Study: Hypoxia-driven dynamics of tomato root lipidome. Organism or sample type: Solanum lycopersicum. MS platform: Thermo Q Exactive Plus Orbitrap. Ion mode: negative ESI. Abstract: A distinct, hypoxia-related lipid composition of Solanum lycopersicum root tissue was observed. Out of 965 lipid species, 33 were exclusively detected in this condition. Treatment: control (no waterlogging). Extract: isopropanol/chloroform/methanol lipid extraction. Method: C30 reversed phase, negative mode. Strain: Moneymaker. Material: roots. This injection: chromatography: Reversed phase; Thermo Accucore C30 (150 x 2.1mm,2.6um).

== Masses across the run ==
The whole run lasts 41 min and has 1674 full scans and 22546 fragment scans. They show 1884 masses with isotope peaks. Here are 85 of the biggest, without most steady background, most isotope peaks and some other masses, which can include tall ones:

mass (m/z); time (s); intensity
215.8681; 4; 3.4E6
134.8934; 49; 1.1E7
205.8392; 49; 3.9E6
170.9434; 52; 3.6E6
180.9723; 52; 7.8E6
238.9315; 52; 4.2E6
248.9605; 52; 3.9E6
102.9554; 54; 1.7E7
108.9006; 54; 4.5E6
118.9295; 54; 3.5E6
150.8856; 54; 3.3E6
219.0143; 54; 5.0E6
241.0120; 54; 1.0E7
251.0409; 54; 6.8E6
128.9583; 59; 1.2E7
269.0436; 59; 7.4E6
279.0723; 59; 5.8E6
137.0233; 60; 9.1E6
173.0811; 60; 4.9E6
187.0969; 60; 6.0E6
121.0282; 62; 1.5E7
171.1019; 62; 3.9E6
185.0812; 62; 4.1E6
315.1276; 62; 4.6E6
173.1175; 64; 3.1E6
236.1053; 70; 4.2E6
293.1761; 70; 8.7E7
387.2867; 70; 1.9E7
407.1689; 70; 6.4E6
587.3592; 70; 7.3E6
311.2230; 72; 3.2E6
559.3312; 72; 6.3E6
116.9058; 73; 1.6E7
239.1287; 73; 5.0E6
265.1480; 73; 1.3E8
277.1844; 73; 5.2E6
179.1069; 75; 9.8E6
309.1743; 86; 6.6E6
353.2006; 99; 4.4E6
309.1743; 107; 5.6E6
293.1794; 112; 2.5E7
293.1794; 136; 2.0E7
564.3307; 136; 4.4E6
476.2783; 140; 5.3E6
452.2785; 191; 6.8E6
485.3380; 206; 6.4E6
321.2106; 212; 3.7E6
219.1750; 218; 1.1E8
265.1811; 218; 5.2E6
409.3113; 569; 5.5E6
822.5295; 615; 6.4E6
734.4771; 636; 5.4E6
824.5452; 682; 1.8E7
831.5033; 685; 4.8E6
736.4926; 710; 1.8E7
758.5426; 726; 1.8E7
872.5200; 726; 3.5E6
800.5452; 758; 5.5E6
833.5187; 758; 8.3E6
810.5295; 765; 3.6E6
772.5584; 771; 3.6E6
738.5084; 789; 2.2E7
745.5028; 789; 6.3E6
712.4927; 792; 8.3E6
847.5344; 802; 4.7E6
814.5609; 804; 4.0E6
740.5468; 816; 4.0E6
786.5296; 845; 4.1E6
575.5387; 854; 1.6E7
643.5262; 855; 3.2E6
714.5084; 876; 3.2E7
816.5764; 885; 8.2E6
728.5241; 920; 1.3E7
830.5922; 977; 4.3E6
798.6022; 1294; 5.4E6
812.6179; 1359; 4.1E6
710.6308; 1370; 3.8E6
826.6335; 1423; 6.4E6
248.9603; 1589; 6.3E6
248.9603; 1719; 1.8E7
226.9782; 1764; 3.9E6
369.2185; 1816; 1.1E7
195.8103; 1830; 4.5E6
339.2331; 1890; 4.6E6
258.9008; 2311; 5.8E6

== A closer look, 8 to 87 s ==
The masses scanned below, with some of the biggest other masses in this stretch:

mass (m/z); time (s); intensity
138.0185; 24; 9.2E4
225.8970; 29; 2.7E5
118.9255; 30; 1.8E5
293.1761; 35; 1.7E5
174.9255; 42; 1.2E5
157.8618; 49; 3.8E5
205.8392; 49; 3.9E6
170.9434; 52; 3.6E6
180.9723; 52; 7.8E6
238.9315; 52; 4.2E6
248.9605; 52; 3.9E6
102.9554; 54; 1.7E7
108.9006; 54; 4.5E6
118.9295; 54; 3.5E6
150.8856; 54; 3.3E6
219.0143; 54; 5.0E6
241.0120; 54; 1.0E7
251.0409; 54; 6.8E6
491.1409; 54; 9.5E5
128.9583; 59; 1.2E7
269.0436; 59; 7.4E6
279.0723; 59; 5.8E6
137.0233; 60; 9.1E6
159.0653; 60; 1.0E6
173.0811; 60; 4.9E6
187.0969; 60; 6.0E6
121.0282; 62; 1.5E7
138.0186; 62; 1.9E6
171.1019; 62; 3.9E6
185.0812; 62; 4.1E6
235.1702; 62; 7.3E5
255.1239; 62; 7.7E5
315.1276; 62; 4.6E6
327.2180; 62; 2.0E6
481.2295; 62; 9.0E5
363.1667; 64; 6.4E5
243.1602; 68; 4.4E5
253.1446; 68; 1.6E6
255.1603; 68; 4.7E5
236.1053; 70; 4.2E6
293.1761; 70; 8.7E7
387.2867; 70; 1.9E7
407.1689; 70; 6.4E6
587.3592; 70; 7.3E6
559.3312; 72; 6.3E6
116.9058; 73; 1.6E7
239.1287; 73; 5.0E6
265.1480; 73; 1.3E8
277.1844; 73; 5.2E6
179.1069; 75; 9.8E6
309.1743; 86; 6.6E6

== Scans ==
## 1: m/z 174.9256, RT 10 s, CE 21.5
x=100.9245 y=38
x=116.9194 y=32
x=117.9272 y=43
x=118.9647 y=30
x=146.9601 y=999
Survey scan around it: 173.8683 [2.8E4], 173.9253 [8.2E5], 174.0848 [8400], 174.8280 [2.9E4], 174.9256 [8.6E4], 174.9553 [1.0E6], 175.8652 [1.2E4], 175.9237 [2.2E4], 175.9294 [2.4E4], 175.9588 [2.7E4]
Reads as inorganic or metal-containing ion. The spectrum may be mixed.

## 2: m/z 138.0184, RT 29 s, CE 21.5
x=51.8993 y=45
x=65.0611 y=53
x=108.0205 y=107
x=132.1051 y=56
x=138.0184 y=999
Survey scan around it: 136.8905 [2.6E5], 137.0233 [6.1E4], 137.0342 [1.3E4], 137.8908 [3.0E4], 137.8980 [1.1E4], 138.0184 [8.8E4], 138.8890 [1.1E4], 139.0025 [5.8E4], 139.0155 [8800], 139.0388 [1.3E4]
Reads as inorganic or metal-containing ion. This scan alone may not settle the call.

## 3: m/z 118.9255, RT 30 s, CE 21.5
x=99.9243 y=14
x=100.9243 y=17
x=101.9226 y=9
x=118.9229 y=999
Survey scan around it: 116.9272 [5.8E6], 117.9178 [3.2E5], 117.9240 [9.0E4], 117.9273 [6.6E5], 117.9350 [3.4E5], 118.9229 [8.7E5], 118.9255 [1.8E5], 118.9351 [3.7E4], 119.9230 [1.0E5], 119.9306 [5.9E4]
Reads as inorganic or metal-containing ion.

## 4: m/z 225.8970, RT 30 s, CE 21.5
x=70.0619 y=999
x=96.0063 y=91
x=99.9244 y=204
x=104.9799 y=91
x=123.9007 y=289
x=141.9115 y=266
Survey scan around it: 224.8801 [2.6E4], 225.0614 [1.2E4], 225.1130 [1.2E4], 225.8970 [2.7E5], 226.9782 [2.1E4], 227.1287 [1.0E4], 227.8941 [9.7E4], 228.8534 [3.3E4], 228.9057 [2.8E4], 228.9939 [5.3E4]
Reads as inorganic or metal-containing ion. This scan alone may not settle the call.

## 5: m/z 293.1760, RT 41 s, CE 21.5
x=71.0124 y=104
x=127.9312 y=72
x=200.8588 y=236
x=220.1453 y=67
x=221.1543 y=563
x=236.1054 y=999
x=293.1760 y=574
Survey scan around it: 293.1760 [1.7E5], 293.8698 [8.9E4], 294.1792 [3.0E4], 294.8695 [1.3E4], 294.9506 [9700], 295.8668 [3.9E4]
Likely formula C17H26O4 ([M-H]-, ion C17H25O4-).
Fragment ions:
- 221.1543 C14H21O2- loss of C3H4O2
- 236.1054 C13H16O4-•
- 293.1760 precursor
Possible structures for C17H26O4 [M-H]- (probability):
- CC(C)(C)C1=CC(O)(CCC(=O)O)C=C(C(C)(C)C)C1=O: 36%
- CCOC(=O)C1=CC(O)(C(C)(C)C)C(=O)C(C(C)(C)C)=C1: 4%
- (3,5-ditert-butyl-4-hydroxyphenyl) 3-hydroxypropanoate, CC(C)(C)c1cc(OC(=O)CCO)cc(C(C)(C)C)c1O: 4%
- none of these: 56%

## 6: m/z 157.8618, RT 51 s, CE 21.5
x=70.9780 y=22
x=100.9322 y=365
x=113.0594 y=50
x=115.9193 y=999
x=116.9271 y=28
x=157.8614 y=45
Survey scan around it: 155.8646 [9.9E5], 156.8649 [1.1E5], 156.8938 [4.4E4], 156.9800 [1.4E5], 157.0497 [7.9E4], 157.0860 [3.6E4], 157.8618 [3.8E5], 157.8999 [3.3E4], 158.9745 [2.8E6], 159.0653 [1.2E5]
Reads as inorganic or metal-containing ion.

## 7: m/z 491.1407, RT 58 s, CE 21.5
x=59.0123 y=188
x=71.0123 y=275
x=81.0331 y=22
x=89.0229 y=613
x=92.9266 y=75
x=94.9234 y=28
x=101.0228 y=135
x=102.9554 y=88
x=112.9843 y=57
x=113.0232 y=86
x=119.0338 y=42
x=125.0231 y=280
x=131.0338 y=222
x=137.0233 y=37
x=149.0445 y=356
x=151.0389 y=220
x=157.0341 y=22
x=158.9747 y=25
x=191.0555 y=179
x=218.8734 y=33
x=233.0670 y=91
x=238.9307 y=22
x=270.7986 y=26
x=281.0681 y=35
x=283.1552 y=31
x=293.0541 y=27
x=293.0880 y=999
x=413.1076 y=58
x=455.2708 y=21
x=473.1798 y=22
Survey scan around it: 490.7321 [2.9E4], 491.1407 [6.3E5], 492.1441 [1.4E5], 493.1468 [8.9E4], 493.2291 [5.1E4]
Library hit: Gaultherin; C19H26O12; [M+HCOO]-; COC(=O)c1ccccc1OC1OC(COC2OCC(O)C(O)C2O)C(O)C(O)C1O. Regioisomers cannot be ruled out by MS2. (Organooxygen compounds).
Fragment ions:
- 191.0555 C7H11O6-
- 233.0670 C9H13O7-
- 293.0880 C11H17O9- loss of C9H10O5

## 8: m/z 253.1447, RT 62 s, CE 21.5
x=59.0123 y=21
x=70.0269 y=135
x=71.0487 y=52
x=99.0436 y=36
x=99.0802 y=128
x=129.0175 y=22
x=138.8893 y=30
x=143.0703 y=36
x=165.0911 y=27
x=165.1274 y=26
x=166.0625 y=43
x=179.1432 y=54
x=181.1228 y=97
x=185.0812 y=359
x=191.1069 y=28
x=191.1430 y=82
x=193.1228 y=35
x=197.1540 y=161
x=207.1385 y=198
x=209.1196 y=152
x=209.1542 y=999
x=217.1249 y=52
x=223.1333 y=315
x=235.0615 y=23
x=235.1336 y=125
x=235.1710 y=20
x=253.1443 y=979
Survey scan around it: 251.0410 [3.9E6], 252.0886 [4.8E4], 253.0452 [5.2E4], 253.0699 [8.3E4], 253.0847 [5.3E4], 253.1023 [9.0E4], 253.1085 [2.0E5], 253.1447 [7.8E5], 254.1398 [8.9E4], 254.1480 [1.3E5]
The ion is C14H21O4-.
Fragment ions:
- 179.1432 C12H19O- loss of C2H2O3
- 181.1228 C11H17O2- loss of C3H4O2
- 185.0812 C9H13O4- loss of C5H8
- 197.1540 C12H21O2- loss of C2O2
- 207.1385 C13H19O2- loss of CH2O2
- 209.1542 C13H21O2- loss of CO2
- 223.1333 C13H19O3- loss of CH2O
- 235.1336 C14H19O3- loss of H2O
- 253.1443 precursor

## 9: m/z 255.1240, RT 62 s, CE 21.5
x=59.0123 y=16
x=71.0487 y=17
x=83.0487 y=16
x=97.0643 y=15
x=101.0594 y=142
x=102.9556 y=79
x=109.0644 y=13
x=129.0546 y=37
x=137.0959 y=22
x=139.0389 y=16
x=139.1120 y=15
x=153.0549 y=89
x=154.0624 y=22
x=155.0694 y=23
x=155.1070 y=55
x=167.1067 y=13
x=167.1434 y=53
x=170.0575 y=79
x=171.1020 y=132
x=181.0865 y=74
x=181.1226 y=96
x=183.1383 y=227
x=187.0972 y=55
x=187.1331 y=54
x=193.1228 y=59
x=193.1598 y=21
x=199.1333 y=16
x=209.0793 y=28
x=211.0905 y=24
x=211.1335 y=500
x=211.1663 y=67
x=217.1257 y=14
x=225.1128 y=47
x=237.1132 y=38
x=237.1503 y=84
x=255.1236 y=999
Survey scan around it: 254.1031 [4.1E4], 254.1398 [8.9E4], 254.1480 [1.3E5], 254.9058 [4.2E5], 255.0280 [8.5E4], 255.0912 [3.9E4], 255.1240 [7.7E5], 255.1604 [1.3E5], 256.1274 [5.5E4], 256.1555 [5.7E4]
The ion is C13H19O5-.
Fragment ions:
- 153.0549 C8H9O3- loss of C5H10O2
- 155.1070 C9H15O2- loss of C4H4O3
- 167.1434 C11H19O- loss of C2O4
- 170.0575 C8H10O4-•
- 171.1020 C9H15O3- loss of C4H4O2
- 181.0865 C10H13O3- loss of C3H6O2
- 181.1226 C11H17O2- loss of C2H2O3
- 183.1383 C11H19O2- loss of C2O3
- 187.0972 C9H15O4- loss of C4H4O
- 193.1228 C12H17O2- loss of CH2O3
- 211.1335 C12H19O3- loss of CO2
- 225.1128 C12H17O4- loss of CH2O
- 237.1132 C13H17O4- loss of H2O
- 255.1236 precursor

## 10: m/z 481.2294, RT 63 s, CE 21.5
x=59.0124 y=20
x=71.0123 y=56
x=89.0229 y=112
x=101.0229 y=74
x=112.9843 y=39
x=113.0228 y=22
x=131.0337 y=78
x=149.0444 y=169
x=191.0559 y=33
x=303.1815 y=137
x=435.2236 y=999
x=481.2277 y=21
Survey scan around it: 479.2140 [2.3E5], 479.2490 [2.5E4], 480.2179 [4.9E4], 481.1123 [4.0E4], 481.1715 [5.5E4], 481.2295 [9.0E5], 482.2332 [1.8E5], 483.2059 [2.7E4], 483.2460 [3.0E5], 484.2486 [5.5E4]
The ion is C21H37O12-. Likely class: Fatty Acyls.
Fragment ions:
- 303.1815 C15H27O6- loss of C6H10O6
- 435.2236 C20H35O10- loss of CH2O2
- 481.2277 precursor

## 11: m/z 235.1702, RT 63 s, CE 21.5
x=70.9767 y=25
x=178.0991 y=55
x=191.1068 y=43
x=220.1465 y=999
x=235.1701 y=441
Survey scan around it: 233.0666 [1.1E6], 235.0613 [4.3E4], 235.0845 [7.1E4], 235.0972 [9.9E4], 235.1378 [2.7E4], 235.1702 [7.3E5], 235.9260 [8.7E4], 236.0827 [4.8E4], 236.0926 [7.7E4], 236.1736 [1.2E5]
Likely formula C15H24O2 ([M-H]-, ion C15H23O2-).
Fragment ions:
- 191.1068 C12H15O2- loss of C3H8
- 220.1465 C14H20O2-•
- 235.1701 precursor
Possible structures for C15H24O2 [M-H]- (probability):
- 2,6-di-tert-butyl-4-methoxyphenol, COc1cc(C(C)(C)C)c(O)c(C(C)(C)C)c1: 22%
- 2,3-dibutyl-4-methoxyphenol, CCCCc1c(O)ccc(OC)c1CCCC: 12%
- 2,5-dibutyl-4-methoxyphenol, CCCCc1cc(OC)c(CCCC)cc1O: 9%
- 2,5-Di-tert-butyl-4-methoxyphenol, COc1cc(C(C)(C)C)c(O)cc1C(C)(C)C: 9%
- none of these: 48%

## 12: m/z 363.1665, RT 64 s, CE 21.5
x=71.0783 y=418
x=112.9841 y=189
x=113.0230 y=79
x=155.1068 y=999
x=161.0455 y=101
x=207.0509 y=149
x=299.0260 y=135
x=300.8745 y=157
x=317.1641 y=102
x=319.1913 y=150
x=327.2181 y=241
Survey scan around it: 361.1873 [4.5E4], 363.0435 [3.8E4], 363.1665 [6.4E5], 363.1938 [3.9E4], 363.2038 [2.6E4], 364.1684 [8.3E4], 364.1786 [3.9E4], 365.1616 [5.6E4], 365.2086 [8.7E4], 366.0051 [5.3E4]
Tentative composition C16H27O9-.

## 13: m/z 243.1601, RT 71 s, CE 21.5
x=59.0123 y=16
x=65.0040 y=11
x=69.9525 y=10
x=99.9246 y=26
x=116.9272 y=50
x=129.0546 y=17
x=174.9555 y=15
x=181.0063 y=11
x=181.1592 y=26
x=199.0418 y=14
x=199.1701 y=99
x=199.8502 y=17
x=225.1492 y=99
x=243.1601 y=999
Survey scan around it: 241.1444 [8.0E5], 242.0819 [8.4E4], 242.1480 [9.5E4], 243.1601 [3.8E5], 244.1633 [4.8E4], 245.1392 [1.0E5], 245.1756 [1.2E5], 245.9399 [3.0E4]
Likely formula C13H24O4 ([M-H]-, ion C13H23O4-). Likely class: Fatty Acyls.
Fragment ions:
- 65.0040 C4HO-
- 181.1592 C12H21O- loss of CH2O3
- 199.1701 C12H23O2- loss of CO2
- 225.1492 C13H21O3- loss of H2O
- 243.1601 precursor
Possible structures for C13H24O4 [M-H]- (probability):
- 3,3,7,7-tetramethylnonanedioic acid, CC(C)(CCCC(C)(C)CC(=O)O)CC(=O)O: 9%
- Brassylic acid, O=C(O)CCCCCCCCCCCC(=O)O: 4%
- 4,4,6,6-tetramethylnonanedioic acid, CC(C)(CCC(=O)O)CC(C)(C)CCC(=O)O: 3%
- none of these: 84%

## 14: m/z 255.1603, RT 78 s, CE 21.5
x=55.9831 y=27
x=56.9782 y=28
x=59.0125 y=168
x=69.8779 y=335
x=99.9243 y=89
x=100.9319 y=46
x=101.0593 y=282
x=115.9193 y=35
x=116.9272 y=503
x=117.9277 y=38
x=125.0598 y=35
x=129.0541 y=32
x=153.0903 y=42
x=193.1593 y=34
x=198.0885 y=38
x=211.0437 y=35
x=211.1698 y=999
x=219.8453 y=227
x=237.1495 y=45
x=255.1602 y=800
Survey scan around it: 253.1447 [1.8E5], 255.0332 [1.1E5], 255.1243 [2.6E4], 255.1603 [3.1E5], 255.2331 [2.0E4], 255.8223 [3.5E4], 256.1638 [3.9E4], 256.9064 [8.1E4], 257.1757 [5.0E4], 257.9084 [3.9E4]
Tentative composition C14H23O4-. This scan alone may not settle the call.

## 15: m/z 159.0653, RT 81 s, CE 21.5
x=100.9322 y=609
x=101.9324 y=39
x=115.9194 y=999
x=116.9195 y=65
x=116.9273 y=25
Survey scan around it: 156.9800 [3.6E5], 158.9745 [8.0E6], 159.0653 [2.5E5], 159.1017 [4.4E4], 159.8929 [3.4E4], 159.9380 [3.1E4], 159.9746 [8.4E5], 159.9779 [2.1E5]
Reads as inorganic or metal-containing ion. The spectrum may be mixed.

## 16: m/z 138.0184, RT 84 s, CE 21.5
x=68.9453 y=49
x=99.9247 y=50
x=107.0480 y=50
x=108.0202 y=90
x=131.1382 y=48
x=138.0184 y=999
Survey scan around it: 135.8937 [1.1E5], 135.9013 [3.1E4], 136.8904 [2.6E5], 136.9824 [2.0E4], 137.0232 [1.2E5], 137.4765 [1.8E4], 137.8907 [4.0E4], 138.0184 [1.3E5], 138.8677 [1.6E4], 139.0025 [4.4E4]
Reads as inorganic or metal-containing ion. This scan alone may not settle the call.

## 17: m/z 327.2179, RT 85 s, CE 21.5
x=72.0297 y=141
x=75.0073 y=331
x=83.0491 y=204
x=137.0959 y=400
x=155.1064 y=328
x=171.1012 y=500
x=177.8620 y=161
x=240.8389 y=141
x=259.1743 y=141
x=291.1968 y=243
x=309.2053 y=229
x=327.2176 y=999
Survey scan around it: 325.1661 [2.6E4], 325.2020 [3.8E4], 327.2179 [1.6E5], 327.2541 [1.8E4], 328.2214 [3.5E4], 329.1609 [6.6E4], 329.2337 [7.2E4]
Tentative composition C18H31O5-. This scan alone may not settle the call.

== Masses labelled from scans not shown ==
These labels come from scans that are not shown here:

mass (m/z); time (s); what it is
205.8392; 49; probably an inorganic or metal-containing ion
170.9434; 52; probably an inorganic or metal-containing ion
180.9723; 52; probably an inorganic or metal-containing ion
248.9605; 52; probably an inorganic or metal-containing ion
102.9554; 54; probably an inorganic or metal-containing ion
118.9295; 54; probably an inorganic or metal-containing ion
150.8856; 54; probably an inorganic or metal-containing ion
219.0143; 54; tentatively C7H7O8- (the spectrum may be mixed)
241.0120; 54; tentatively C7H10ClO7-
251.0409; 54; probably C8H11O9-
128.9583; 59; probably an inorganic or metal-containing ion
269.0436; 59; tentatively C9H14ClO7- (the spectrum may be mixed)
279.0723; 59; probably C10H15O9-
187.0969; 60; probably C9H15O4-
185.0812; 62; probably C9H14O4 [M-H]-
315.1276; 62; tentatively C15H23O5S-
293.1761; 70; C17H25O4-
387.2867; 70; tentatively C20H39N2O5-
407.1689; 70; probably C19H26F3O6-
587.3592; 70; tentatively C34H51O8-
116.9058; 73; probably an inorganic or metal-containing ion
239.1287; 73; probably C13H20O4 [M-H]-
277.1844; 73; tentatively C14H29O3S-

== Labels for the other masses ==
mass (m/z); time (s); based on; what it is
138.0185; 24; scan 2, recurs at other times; probably an inorganic or metal-containing ion (perhaps background, or a peak's tail)
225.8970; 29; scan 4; probably an inorganic or metal-containing ion
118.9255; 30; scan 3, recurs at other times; probably an inorganic or metal-containing ion (perhaps background, or a peak's tail)
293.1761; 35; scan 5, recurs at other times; probably C17H26O4 [M-H]- (perhaps background, or a peak's tail)
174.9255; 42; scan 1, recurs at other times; probably an inorganic or metal-containing ion (perhaps background, or a peak's tail)
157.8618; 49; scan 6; probably an inorganic or metal-containing ion
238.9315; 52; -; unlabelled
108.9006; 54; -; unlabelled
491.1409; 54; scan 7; putatively Gaultherin or an isomer, C19H26O12 [M+HCOO]-
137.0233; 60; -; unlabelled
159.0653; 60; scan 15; probably an inorganic or metal-containing ion
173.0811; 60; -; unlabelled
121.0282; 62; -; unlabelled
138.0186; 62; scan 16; probably an inorganic or metal-containing ion
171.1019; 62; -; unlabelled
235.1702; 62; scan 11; probably C15H24O2 [M-H]-
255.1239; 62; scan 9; C13H19O5-
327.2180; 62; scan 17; tentatively C18H31O5-
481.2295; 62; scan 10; C21H37O12-
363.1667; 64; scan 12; tentatively C16H27O9-
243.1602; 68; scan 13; probably C13H24O4 [M-H]-
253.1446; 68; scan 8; C14H21O4-
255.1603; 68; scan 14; tentatively C14H23O4-
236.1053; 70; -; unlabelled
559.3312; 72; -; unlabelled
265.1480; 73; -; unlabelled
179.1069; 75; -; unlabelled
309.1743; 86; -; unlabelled